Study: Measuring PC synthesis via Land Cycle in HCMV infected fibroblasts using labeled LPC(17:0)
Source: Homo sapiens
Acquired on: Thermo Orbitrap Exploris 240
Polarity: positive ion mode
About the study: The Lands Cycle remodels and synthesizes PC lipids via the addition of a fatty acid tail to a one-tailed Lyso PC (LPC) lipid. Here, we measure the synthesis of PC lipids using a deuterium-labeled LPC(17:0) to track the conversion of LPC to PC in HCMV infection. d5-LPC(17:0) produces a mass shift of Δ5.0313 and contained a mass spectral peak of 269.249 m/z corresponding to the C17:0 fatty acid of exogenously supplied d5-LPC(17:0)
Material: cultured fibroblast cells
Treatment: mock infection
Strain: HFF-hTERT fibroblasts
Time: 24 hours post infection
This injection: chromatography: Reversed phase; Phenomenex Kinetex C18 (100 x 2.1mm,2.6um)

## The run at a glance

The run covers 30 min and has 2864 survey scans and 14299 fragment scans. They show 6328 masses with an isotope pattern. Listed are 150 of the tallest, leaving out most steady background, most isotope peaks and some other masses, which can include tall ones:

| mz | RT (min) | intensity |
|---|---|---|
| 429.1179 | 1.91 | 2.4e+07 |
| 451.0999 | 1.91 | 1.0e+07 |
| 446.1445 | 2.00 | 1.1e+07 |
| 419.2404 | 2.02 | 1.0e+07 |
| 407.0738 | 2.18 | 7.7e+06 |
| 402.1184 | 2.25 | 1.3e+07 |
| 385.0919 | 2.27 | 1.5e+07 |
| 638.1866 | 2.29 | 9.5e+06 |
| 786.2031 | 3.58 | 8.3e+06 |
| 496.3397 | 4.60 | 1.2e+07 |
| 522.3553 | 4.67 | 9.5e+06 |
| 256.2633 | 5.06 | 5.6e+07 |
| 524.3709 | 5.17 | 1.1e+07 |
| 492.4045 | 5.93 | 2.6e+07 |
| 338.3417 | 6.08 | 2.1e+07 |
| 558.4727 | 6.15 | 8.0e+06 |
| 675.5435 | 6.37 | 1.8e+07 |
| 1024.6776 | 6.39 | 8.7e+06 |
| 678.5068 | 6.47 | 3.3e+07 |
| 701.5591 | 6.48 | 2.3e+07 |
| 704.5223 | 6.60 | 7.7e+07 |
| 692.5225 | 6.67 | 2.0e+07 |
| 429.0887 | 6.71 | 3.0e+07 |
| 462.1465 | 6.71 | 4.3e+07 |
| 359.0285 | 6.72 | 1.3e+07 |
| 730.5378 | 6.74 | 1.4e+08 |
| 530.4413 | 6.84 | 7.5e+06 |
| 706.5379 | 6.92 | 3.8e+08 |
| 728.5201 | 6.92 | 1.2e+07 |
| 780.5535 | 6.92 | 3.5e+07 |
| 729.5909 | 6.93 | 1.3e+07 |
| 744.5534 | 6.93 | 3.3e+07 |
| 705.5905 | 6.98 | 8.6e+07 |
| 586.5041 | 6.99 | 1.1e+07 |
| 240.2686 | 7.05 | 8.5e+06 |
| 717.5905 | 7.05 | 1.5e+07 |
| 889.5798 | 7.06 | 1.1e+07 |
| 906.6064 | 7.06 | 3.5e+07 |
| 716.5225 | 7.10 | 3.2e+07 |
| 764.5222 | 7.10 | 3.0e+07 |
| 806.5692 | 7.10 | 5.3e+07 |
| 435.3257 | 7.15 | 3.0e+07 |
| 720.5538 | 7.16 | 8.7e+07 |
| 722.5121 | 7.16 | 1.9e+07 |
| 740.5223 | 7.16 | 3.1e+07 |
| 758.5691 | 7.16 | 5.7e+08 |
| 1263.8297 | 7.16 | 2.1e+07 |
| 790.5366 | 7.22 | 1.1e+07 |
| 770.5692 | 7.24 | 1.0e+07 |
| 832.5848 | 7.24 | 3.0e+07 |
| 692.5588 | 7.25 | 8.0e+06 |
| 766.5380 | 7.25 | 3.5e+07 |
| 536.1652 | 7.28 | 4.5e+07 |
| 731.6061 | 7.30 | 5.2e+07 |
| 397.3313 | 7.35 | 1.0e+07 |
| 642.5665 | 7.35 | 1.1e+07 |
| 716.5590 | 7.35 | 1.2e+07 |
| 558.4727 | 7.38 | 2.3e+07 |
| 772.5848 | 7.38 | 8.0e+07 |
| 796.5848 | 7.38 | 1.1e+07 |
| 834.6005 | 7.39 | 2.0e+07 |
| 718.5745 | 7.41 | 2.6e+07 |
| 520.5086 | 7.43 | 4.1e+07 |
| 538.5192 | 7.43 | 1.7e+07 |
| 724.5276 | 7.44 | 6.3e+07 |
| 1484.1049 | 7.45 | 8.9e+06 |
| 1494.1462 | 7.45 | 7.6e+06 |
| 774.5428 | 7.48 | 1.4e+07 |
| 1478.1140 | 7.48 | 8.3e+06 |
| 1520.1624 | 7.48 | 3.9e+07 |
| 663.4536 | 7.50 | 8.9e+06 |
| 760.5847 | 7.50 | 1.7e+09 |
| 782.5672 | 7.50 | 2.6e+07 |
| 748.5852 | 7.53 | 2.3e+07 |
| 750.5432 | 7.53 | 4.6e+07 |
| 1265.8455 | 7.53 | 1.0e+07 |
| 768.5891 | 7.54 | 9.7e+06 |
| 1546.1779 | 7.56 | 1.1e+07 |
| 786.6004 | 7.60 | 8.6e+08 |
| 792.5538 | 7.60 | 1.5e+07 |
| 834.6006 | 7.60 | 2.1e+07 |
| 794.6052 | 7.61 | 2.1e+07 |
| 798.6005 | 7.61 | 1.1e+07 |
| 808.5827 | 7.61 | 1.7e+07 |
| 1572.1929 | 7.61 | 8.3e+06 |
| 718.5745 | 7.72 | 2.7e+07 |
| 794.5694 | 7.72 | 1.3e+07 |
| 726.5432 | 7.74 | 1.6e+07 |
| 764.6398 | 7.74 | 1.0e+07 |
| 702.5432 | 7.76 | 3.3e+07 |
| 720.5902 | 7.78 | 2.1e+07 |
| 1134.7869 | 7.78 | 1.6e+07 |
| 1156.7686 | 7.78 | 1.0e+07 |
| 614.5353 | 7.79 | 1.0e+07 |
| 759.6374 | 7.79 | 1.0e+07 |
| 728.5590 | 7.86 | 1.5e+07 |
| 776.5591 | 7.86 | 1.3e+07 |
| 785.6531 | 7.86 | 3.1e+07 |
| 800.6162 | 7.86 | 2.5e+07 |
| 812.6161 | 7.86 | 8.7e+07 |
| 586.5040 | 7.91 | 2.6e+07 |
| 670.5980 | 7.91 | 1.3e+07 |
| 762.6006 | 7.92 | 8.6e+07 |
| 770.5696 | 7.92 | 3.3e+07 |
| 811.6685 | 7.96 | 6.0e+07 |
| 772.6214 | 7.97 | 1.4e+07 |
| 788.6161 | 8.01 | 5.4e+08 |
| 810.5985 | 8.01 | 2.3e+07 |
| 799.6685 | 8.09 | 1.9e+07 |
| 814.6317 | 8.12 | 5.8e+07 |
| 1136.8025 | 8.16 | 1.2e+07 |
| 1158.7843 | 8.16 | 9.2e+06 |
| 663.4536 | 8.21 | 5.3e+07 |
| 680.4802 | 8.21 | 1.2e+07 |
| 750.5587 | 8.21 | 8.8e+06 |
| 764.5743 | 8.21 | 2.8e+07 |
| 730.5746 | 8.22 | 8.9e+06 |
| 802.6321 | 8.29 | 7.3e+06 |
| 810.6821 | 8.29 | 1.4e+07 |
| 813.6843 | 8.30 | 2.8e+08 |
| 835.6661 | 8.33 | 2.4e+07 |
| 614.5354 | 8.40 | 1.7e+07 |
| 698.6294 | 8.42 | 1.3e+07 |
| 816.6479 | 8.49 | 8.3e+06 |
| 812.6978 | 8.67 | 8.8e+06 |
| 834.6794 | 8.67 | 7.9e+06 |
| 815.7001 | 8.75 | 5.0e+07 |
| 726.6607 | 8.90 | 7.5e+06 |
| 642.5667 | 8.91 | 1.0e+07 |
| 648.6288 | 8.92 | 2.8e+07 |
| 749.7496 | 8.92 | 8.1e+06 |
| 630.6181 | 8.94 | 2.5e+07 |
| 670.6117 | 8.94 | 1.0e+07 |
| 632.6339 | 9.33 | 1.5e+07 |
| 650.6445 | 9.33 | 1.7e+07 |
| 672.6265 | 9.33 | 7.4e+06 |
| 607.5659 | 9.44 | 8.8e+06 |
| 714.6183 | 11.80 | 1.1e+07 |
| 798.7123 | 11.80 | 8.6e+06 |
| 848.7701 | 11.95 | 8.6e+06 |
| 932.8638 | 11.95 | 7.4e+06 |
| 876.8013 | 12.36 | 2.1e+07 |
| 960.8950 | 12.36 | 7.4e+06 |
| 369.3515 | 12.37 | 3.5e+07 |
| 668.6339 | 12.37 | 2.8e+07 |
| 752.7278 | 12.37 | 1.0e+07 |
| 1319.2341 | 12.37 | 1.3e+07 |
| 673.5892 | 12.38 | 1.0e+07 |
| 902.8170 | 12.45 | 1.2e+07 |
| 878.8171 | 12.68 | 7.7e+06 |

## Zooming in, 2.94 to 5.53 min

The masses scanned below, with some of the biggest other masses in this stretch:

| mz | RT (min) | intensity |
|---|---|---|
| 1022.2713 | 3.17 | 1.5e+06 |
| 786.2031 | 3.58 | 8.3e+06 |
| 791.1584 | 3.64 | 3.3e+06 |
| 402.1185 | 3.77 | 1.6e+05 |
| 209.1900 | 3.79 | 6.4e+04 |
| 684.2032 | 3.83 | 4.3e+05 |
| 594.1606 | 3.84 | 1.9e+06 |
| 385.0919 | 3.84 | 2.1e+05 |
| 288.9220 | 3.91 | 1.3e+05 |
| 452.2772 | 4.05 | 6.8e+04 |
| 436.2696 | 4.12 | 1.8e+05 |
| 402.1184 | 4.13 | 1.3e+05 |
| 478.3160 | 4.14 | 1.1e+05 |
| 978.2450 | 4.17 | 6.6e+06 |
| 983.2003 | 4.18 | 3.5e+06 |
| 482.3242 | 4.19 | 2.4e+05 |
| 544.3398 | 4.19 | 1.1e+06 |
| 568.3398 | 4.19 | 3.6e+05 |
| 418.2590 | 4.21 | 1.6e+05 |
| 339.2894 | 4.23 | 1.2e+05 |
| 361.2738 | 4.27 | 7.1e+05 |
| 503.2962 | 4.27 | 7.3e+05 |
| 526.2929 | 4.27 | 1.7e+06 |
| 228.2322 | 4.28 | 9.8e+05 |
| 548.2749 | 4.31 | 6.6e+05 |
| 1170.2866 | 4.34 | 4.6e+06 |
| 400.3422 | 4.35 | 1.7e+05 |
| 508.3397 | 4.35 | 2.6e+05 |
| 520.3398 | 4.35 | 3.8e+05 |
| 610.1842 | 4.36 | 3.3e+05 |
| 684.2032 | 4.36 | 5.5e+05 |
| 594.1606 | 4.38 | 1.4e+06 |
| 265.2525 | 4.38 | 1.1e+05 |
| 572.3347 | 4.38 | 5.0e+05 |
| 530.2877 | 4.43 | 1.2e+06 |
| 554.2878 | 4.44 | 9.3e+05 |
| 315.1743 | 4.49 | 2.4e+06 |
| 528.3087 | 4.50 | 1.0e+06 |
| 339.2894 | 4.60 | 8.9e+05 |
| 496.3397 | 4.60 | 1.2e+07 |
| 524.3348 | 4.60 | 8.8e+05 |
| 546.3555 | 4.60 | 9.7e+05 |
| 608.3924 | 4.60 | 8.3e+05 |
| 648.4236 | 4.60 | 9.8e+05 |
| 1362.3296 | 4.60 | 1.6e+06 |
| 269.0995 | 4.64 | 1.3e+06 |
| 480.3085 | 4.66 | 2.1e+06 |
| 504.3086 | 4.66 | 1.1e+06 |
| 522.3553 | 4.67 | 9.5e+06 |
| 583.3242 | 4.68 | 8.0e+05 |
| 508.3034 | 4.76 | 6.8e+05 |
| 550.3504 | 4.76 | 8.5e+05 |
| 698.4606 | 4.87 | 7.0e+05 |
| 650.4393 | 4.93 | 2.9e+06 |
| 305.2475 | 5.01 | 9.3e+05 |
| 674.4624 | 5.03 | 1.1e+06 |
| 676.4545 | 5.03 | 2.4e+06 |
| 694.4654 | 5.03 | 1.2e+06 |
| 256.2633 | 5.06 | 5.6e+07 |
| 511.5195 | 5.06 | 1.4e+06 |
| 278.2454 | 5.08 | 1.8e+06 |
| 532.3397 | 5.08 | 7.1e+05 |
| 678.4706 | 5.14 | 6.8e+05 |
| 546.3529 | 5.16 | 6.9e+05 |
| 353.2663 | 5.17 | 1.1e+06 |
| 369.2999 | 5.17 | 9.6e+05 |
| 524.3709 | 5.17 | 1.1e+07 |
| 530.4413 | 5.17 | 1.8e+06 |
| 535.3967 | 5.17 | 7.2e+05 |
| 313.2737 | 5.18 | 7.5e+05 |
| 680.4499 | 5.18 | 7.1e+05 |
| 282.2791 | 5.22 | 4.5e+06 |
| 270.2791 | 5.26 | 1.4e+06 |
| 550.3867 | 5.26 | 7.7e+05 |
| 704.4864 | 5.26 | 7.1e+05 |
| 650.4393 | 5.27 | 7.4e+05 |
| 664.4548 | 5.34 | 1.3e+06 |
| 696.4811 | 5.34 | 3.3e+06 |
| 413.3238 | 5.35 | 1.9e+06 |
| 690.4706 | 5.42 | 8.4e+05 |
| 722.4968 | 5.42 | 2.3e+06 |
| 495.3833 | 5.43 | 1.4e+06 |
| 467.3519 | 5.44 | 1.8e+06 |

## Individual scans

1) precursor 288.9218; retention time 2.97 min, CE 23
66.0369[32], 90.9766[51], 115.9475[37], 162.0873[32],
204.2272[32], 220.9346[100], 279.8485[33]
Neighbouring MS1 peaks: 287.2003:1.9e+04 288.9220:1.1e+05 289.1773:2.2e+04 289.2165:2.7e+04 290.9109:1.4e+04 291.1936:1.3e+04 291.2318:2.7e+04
Reads as inorganic or metal-containing ion.

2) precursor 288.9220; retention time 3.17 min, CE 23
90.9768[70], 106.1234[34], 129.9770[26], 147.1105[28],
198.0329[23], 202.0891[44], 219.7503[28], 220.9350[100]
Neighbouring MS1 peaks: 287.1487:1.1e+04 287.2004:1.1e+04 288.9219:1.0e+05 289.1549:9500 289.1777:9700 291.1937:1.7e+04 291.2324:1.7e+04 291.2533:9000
Reads as inorganic or metal-containing ion. A better scan would help confirm this.

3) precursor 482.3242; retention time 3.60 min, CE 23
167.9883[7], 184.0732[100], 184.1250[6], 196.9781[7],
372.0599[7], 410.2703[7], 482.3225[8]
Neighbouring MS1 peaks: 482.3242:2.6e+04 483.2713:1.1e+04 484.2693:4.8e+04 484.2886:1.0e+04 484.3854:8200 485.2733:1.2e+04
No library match. Ranked ion formulas (unconfirmed): C23H49NO7P+, score 0.58.

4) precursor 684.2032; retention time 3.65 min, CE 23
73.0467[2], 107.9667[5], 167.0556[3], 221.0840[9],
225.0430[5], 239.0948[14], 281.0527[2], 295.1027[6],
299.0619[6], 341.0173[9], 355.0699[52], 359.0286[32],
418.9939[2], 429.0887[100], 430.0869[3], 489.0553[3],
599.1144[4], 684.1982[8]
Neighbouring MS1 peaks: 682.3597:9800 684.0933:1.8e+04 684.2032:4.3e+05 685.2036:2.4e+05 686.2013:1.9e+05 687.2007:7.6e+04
Reads as siloxane background ion.

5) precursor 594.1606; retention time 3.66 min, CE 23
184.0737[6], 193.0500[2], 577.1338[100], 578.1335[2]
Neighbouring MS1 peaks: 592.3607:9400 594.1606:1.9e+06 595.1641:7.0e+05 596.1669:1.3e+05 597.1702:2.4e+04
Best ion formula, uncertain: C30H28NO12+.
Annotated peaks:
  577.1338: C30H25O12+ loss of NH3

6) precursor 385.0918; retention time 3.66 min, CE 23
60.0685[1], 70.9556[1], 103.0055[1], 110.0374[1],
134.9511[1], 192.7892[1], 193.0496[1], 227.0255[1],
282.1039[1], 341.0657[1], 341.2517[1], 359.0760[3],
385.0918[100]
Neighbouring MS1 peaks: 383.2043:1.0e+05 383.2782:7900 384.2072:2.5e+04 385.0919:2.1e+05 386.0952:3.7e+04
Best ion formula, uncertain: C20H17O8+. A better scan would help confirm this.

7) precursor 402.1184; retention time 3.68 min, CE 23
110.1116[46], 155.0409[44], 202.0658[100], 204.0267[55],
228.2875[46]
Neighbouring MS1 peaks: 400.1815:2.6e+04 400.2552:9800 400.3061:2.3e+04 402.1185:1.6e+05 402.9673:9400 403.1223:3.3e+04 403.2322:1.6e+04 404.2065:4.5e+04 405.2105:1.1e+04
Best ion formula, uncertain: C20H20NO8+. This ion alone may not settle the call.
Annotated peaks:
  204.0267: C7H8O7+•
  202.0658: C15H8N+

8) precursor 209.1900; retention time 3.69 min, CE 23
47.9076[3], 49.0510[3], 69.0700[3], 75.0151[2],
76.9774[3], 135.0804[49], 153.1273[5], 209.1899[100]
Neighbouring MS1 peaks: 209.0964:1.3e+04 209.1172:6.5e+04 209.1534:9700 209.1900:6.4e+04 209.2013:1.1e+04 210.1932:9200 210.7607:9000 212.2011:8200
The ion is C14H25O+. A better scan would help confirm this. The spectrum may be mixed.

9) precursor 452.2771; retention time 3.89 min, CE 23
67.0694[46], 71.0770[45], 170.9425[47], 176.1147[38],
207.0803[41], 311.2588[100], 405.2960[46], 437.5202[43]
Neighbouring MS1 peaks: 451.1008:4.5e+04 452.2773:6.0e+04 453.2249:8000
[M+H]+ of LPE 16:1, C21H42NO7P (rule-based lipid annotation). The chain is known only by its carbons and double bonds.
Annotated peaks:
  311.2588: C19H35O3+ loss of C2H8NO4P
  207.0803: C15H11O+

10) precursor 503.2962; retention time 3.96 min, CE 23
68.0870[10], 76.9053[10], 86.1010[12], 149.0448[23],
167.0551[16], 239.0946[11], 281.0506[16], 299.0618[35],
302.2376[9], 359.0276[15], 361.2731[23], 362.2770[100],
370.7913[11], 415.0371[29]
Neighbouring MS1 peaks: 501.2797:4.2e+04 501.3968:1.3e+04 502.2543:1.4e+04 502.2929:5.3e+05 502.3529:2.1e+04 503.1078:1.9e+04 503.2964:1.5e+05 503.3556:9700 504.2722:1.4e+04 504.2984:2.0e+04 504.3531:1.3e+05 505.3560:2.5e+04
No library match. Formula: undetermined. Precursor loses C2H8NO4P to 362.2770.

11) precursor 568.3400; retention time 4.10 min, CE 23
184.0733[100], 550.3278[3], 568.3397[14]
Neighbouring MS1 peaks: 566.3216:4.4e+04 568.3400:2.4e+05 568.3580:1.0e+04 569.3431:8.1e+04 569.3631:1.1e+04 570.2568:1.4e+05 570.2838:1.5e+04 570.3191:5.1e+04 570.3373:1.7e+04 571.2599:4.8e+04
Likely the lipid LPC 22:6 (C30H50NO7P, [M+H]+).
Annotated peaks:
  568.3397: precursor
  184.0733: C5H15NO4P+

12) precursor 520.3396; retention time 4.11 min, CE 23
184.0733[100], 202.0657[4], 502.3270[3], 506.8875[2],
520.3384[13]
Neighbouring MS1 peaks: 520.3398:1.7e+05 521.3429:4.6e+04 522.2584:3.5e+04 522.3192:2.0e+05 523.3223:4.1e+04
Likely the lipid LPC 18:2 (C26H50NO7P, [M+H]+).
Annotated peaks:
  520.3384: precursor
  184.0733: C5H15NO4P+

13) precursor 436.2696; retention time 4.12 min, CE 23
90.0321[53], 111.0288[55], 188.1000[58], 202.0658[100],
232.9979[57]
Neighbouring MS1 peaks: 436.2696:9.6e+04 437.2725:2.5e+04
Best ion formula, uncertain: C24H38NO6+.

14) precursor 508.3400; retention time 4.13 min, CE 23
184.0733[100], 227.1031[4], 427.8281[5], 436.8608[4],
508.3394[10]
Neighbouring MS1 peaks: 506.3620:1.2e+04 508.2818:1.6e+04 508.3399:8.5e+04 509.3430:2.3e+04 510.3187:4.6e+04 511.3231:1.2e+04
Likely the lipid LPC 17:1 (C25H50NO7P, [M+H]+).
Annotated peaks:
  508.3394: precursor
  184.0733: C5H15NO4P+

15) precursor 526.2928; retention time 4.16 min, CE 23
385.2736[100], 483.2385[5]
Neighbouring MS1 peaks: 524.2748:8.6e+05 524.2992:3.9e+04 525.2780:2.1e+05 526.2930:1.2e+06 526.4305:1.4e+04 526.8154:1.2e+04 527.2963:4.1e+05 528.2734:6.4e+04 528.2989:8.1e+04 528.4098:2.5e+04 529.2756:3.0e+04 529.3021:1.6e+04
LPE 22:6, C27H44NO7P, [M+H]+; lysophosphatidylethanolamine by its class-specific fragments.
Annotated peaks:
  385.2736: C25H37O3+ loss of C2H8NO4P

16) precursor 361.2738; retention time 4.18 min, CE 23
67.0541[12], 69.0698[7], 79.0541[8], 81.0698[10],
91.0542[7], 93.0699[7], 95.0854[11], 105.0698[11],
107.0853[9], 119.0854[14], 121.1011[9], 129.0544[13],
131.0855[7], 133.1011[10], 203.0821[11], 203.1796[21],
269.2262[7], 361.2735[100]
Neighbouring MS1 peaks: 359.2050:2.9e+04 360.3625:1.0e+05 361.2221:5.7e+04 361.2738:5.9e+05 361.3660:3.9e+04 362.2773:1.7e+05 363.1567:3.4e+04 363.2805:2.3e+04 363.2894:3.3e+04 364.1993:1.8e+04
The ion is C23H37O3+.
Annotated peaks:
  361.2735: precursor
  269.2262: C20H29+ loss of C3H8O3
  203.1796: C15H23+ loss of C8H14O3
  133.1011: C10H13+
  131.0855: C10H11+
  129.0544: C6H9O3+
  121.1011: C9H13+
  119.0854: C9H11+
  107.0853: C8H11+
  105.0698: C8H9+
  95.0854: C7H11+
  93.0699: C7H9+
  91.0542: C7H7+
  81.0698: C6H9+
  79.0541: C6H7+
  69.0698: C5H9+
  67.0541: C5H7+

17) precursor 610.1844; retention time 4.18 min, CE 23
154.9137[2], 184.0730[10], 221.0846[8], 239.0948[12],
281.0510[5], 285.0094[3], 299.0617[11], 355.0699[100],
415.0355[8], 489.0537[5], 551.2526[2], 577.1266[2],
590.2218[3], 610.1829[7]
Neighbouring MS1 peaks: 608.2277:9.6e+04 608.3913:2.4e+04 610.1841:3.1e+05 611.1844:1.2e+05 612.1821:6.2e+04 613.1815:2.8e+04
Reads as siloxane background ion.

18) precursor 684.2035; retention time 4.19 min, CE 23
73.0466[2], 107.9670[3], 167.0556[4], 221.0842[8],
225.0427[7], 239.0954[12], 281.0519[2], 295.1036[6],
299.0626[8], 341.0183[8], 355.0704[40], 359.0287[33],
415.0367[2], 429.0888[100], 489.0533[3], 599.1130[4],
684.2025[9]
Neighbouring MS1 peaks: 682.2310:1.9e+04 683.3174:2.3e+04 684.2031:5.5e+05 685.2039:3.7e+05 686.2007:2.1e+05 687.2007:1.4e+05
Reads as siloxane background ion.

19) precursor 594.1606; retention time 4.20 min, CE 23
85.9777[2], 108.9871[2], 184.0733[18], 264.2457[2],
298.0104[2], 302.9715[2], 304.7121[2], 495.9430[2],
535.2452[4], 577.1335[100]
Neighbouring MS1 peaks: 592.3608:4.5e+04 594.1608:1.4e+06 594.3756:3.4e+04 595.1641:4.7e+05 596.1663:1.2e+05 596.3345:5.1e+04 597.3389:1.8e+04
Best ion formula, uncertain: C30H28NO12+. A better scan would help confirm this.
Annotated peaks:
  577.1335: C30H25O12+ loss of NH3

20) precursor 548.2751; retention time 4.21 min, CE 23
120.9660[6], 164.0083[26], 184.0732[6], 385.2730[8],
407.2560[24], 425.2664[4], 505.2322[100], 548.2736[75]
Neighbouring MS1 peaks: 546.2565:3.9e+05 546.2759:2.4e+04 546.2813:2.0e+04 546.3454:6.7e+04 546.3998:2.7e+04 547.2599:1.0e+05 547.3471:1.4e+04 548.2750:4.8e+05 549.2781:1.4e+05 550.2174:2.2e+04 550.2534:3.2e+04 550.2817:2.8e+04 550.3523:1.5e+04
Comes out with scan 15, and the two masses fit one molecule, C27H44NO7P, as [M+H]+ there and [M+Na]+ here. That would make the ion C27H44NNaO7P+.
Annotated peaks:
  548.2736: precursor
  505.2322: C25H39NaO7P+ loss of C2H5N
  385.2730: C25H37O3+ loss of C2H7NNaO4P
  164.0083: C2H8NNaO4P+

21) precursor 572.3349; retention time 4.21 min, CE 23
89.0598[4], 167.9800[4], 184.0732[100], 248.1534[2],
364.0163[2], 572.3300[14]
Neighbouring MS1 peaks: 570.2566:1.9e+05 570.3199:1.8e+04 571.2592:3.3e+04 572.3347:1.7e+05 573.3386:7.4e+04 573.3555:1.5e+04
Best ion formula, uncertain: C29H51NO8P+. A better scan would help confirm this.
Annotated peaks:
  572.3300: precursor
  184.0732: C5H15NO4P+

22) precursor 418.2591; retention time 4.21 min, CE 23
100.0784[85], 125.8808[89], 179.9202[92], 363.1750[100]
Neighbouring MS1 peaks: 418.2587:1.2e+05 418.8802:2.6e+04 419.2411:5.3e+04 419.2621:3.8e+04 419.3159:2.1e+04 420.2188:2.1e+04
Best ion formula, uncertain: C24H36NO5+. This ion alone may not settle the call. Some main peaks are unassigned, so the spectrum may be mixed.

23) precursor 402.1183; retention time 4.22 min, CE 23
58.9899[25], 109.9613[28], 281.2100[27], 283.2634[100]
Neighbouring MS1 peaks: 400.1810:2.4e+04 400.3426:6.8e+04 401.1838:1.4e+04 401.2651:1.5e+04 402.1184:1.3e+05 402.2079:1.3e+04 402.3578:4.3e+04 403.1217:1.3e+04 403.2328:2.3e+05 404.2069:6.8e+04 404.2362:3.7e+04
Best ion formula, uncertain: C20H20NO8+. This ion alone may not settle the call.

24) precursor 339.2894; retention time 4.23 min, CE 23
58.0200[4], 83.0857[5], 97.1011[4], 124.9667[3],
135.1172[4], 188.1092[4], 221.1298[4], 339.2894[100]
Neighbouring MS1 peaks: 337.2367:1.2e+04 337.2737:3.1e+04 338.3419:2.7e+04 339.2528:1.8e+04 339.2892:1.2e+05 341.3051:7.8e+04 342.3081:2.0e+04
Best ion formula, uncertain: C21H39O3+.

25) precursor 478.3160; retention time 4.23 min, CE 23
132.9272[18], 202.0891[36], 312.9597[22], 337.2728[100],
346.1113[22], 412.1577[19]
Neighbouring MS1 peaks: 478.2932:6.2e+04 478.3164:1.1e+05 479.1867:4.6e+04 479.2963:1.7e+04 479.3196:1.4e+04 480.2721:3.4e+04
Best ion formula, uncertain: C27H44NO6+. A better scan would help confirm this.

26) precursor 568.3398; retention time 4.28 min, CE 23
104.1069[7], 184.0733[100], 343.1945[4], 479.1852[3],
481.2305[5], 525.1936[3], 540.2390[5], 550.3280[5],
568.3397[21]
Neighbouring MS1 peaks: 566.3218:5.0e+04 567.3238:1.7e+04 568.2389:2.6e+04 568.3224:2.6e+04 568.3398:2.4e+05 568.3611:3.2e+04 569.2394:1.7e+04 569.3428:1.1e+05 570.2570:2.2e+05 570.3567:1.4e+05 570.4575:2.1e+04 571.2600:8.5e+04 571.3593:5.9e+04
lysophosphatidylcholine; LPC 22:6; C30H50NO7P; [M+H]+. The chain is known only by its carbons and double bonds.
Annotated peaks:
  568.3397: precursor
  550.3280: C30H49NO6P+ loss of H2O
  184.0733: C5H15NO4P+
  104.1069: C5H14NO+

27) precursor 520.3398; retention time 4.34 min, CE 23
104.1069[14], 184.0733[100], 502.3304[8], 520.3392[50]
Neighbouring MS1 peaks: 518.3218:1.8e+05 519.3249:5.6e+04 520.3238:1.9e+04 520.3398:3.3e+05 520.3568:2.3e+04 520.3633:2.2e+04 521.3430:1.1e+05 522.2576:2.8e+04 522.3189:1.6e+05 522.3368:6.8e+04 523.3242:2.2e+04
lysophosphatidylcholine; LPC 18:2; C26H50NO7P; [M+H]+.
Annotated peaks:
  520.3392: precursor
  502.3304: C26H49NO6P+ loss of H2O
  184.0733: C5H15NO4P+
  104.1069: C5H14NO+

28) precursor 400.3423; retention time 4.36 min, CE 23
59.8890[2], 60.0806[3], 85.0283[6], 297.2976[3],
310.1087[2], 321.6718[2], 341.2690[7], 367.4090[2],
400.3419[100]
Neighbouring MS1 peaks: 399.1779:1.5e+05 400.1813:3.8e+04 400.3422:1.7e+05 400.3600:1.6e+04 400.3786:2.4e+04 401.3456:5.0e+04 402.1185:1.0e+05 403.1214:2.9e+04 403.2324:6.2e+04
Lipid: CAR 16:0 (C23H45NO4, [M+H]+).
Annotated peaks:
  400.3419: precursor
  341.2690: C20H37O4+ loss of C3H9N
  85.0283: C4H5O2+
  60.0806: C3H10N+

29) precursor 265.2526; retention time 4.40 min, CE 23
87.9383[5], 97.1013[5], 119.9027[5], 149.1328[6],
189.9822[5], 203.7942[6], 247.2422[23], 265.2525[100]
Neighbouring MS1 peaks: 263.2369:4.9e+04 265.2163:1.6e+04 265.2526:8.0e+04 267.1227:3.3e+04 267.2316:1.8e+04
The ion is C18H33O+. Possibly formed in the source.
Annotated peaks:
  265.2525: precursor
  247.2422: C18H31+ loss of H2O
  149.1328: C11H17+ loss of C7H16O
  97.1013: C7H13+ loss of C11H20O

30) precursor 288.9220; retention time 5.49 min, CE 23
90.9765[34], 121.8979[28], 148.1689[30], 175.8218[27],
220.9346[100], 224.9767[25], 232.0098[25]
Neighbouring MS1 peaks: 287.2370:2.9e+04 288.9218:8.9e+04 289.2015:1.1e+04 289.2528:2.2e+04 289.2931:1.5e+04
Reads as inorganic or metal-containing ion.

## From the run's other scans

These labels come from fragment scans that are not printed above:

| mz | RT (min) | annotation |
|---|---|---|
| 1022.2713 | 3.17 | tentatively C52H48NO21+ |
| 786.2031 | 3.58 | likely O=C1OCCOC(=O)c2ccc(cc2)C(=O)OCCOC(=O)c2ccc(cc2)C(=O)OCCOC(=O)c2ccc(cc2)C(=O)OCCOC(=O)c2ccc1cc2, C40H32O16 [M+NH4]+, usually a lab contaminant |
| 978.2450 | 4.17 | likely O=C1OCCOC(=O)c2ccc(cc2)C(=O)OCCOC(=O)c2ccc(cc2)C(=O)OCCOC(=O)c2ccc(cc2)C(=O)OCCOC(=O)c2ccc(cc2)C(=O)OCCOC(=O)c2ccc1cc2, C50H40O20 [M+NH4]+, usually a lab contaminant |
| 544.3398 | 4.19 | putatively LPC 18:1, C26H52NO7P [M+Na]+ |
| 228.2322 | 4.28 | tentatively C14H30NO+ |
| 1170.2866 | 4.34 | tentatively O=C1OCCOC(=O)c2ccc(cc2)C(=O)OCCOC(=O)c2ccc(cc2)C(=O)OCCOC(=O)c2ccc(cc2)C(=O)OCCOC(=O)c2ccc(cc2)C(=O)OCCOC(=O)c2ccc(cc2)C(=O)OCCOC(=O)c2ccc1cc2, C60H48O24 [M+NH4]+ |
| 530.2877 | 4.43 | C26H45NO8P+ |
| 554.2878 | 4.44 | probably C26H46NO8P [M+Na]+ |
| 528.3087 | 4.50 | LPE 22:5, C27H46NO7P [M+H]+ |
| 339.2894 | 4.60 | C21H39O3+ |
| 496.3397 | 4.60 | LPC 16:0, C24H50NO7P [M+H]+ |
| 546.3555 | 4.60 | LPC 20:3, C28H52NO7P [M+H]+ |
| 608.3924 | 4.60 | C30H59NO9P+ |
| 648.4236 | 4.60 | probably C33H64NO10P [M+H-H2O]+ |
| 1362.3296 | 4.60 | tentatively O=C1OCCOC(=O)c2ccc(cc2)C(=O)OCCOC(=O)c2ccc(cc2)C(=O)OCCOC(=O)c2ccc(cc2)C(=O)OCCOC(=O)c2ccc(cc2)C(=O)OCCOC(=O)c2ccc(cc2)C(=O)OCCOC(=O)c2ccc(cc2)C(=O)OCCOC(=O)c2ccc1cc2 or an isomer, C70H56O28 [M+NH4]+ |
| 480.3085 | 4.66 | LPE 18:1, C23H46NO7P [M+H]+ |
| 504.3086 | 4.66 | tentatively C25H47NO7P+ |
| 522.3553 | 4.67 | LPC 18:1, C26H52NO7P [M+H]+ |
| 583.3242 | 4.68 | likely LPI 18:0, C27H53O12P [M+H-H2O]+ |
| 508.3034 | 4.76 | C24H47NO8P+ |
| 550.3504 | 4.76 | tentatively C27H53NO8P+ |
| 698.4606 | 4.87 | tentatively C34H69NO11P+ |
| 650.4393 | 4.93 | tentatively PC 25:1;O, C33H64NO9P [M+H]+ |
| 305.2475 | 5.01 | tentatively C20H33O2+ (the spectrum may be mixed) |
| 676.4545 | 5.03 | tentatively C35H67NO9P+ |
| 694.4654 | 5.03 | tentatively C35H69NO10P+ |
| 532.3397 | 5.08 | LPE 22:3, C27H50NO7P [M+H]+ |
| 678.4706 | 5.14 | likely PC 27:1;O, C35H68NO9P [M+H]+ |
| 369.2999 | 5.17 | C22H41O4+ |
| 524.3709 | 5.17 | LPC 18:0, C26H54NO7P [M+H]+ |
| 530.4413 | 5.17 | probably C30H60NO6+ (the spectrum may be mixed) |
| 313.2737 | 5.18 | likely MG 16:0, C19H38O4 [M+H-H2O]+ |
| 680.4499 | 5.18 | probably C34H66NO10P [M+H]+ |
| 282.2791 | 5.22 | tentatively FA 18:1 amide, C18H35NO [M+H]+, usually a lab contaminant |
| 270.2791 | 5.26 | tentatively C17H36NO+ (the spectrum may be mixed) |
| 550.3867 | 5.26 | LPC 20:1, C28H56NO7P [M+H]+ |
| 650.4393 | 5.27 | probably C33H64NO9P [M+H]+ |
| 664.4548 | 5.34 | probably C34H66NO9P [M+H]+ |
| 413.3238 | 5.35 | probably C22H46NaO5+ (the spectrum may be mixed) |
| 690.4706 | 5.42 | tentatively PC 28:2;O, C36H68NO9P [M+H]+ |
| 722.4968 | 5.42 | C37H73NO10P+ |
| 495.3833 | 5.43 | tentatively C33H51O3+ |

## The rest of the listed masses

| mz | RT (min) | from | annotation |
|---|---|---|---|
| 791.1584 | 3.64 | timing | probably [M+Na]+ of the molecule that gives 786.2031 (C40H32O16), usually a lab contaminant |
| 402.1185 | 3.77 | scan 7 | tentatively C20H20NO8+ |
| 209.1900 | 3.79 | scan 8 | probably C14H25O+ (the spectrum may be mixed) |
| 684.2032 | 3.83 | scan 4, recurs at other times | probably a siloxane background ion (perhaps background, or a peak's tail) |
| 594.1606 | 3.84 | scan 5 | tentatively C30H28NO12+ |
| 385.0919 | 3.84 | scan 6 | tentatively C20H17O8+ |
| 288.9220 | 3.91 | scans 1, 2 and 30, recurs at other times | probably an inorganic or metal-containing ion (perhaps background, or a peak's tail) |
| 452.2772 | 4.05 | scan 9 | LPE 16:1, C21H42NO7P [M+H]+ |
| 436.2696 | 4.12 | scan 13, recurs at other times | tentatively C24H38NO6+ (perhaps background, or a peak's tail) |
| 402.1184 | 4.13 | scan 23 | tentatively C20H20NO8+ |
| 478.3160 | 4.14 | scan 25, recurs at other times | tentatively C27H44NO6+ (perhaps background, or a peak's tail) |
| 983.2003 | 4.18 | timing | probably [M+Na]+ of the molecule that gives 978.2450 (C50H40O20), usually a lab contaminant |
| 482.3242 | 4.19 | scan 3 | unassigned |
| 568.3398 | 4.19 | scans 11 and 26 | likely LPC 22:6, C30H50NO7P [M+H]+ |
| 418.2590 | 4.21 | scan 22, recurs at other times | tentatively C24H36NO5+ (the spectrum may be mixed) (perhaps background, or a peak's tail) |
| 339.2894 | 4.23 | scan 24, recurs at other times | tentatively C21H39O3+ (perhaps background, or a peak's tail) |
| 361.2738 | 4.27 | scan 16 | C23H37O3+ |
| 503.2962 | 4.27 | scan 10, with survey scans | probably an isotope peak of 502.2928 |
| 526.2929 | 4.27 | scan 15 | LPE 22:6, C27H44NO7P [M+H]+ |
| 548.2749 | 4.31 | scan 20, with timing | probably [M+Na]+ of the molecule that gives 526.2929 (LPE 22:6) |
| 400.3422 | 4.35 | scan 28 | CAR 16:0, C23H45NO4 [M+H]+ |
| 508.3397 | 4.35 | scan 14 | likely LPC 17:1, C25H50NO7P [M+H]+, often an added standard |
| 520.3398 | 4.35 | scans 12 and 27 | likely LPC 18:2, C26H50NO7P [M+H]+ |
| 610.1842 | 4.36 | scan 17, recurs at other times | probably a siloxane background ion (perhaps background, or a peak's tail) |
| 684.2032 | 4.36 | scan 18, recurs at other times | probably a siloxane background ion (perhaps background, or a peak's tail) |
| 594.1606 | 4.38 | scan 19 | tentatively C30H28NO12+ |
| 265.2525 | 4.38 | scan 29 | C18H33O+ |
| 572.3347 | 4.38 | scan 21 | tentatively C29H51NO8P+ |
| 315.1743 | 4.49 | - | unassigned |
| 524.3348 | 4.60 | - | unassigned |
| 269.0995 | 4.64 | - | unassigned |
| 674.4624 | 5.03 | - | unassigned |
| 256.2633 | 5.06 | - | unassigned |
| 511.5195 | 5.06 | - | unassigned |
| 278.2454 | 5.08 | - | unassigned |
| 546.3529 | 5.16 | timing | probably [M+Na]+ of the molecule that gives 524.3709 (LPC 18:0) |
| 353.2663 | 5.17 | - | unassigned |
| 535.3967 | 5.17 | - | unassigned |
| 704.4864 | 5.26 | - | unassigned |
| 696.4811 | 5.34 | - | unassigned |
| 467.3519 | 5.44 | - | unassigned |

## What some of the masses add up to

- At 3.58 min, 2 masses probably come from one molecule, likely O=C1OCCOC(=O)c2ccc(cc2)C(=O)OCCOC(=O)c2ccc(cc2)C(=O)OCCOC(=O)c2ccc(cc2)C(=O)OCCOC(=O)c2ccc1cc2 (C40H32O16), usually a lab contaminant: 786.2031 [M+NH4]+ and 791.1584 [M+Na]+.
- At 4.17 min, 2 masses probably come from one molecule, likely O=C1OCCOC(=O)c2ccc(cc2)C(=O)OCCOC(=O)c2ccc(cc2)C(=O)OCCOC(=O)c2ccc(cc2)C(=O)OCCOC(=O)c2ccc(cc2)C(=O)OCCOC(=O)c2ccc1cc2 (C50H40O20), usually a lab contaminant: 978.2450 [M+NH4]+ and 983.2003 [M+Na]+.
- At 4.27 min, 2 masses probably come from one molecule, LPE 22:6 (C27H44NO7P): 526.2929 [M+H]+ and 548.2749 [M+Na]+.
- At 5.17 min, 2 masses probably come from one molecule, LPC 18:0 (C26H54NO7P): 524.3709 [M+H]+ and 546.3529 [M+Na]+.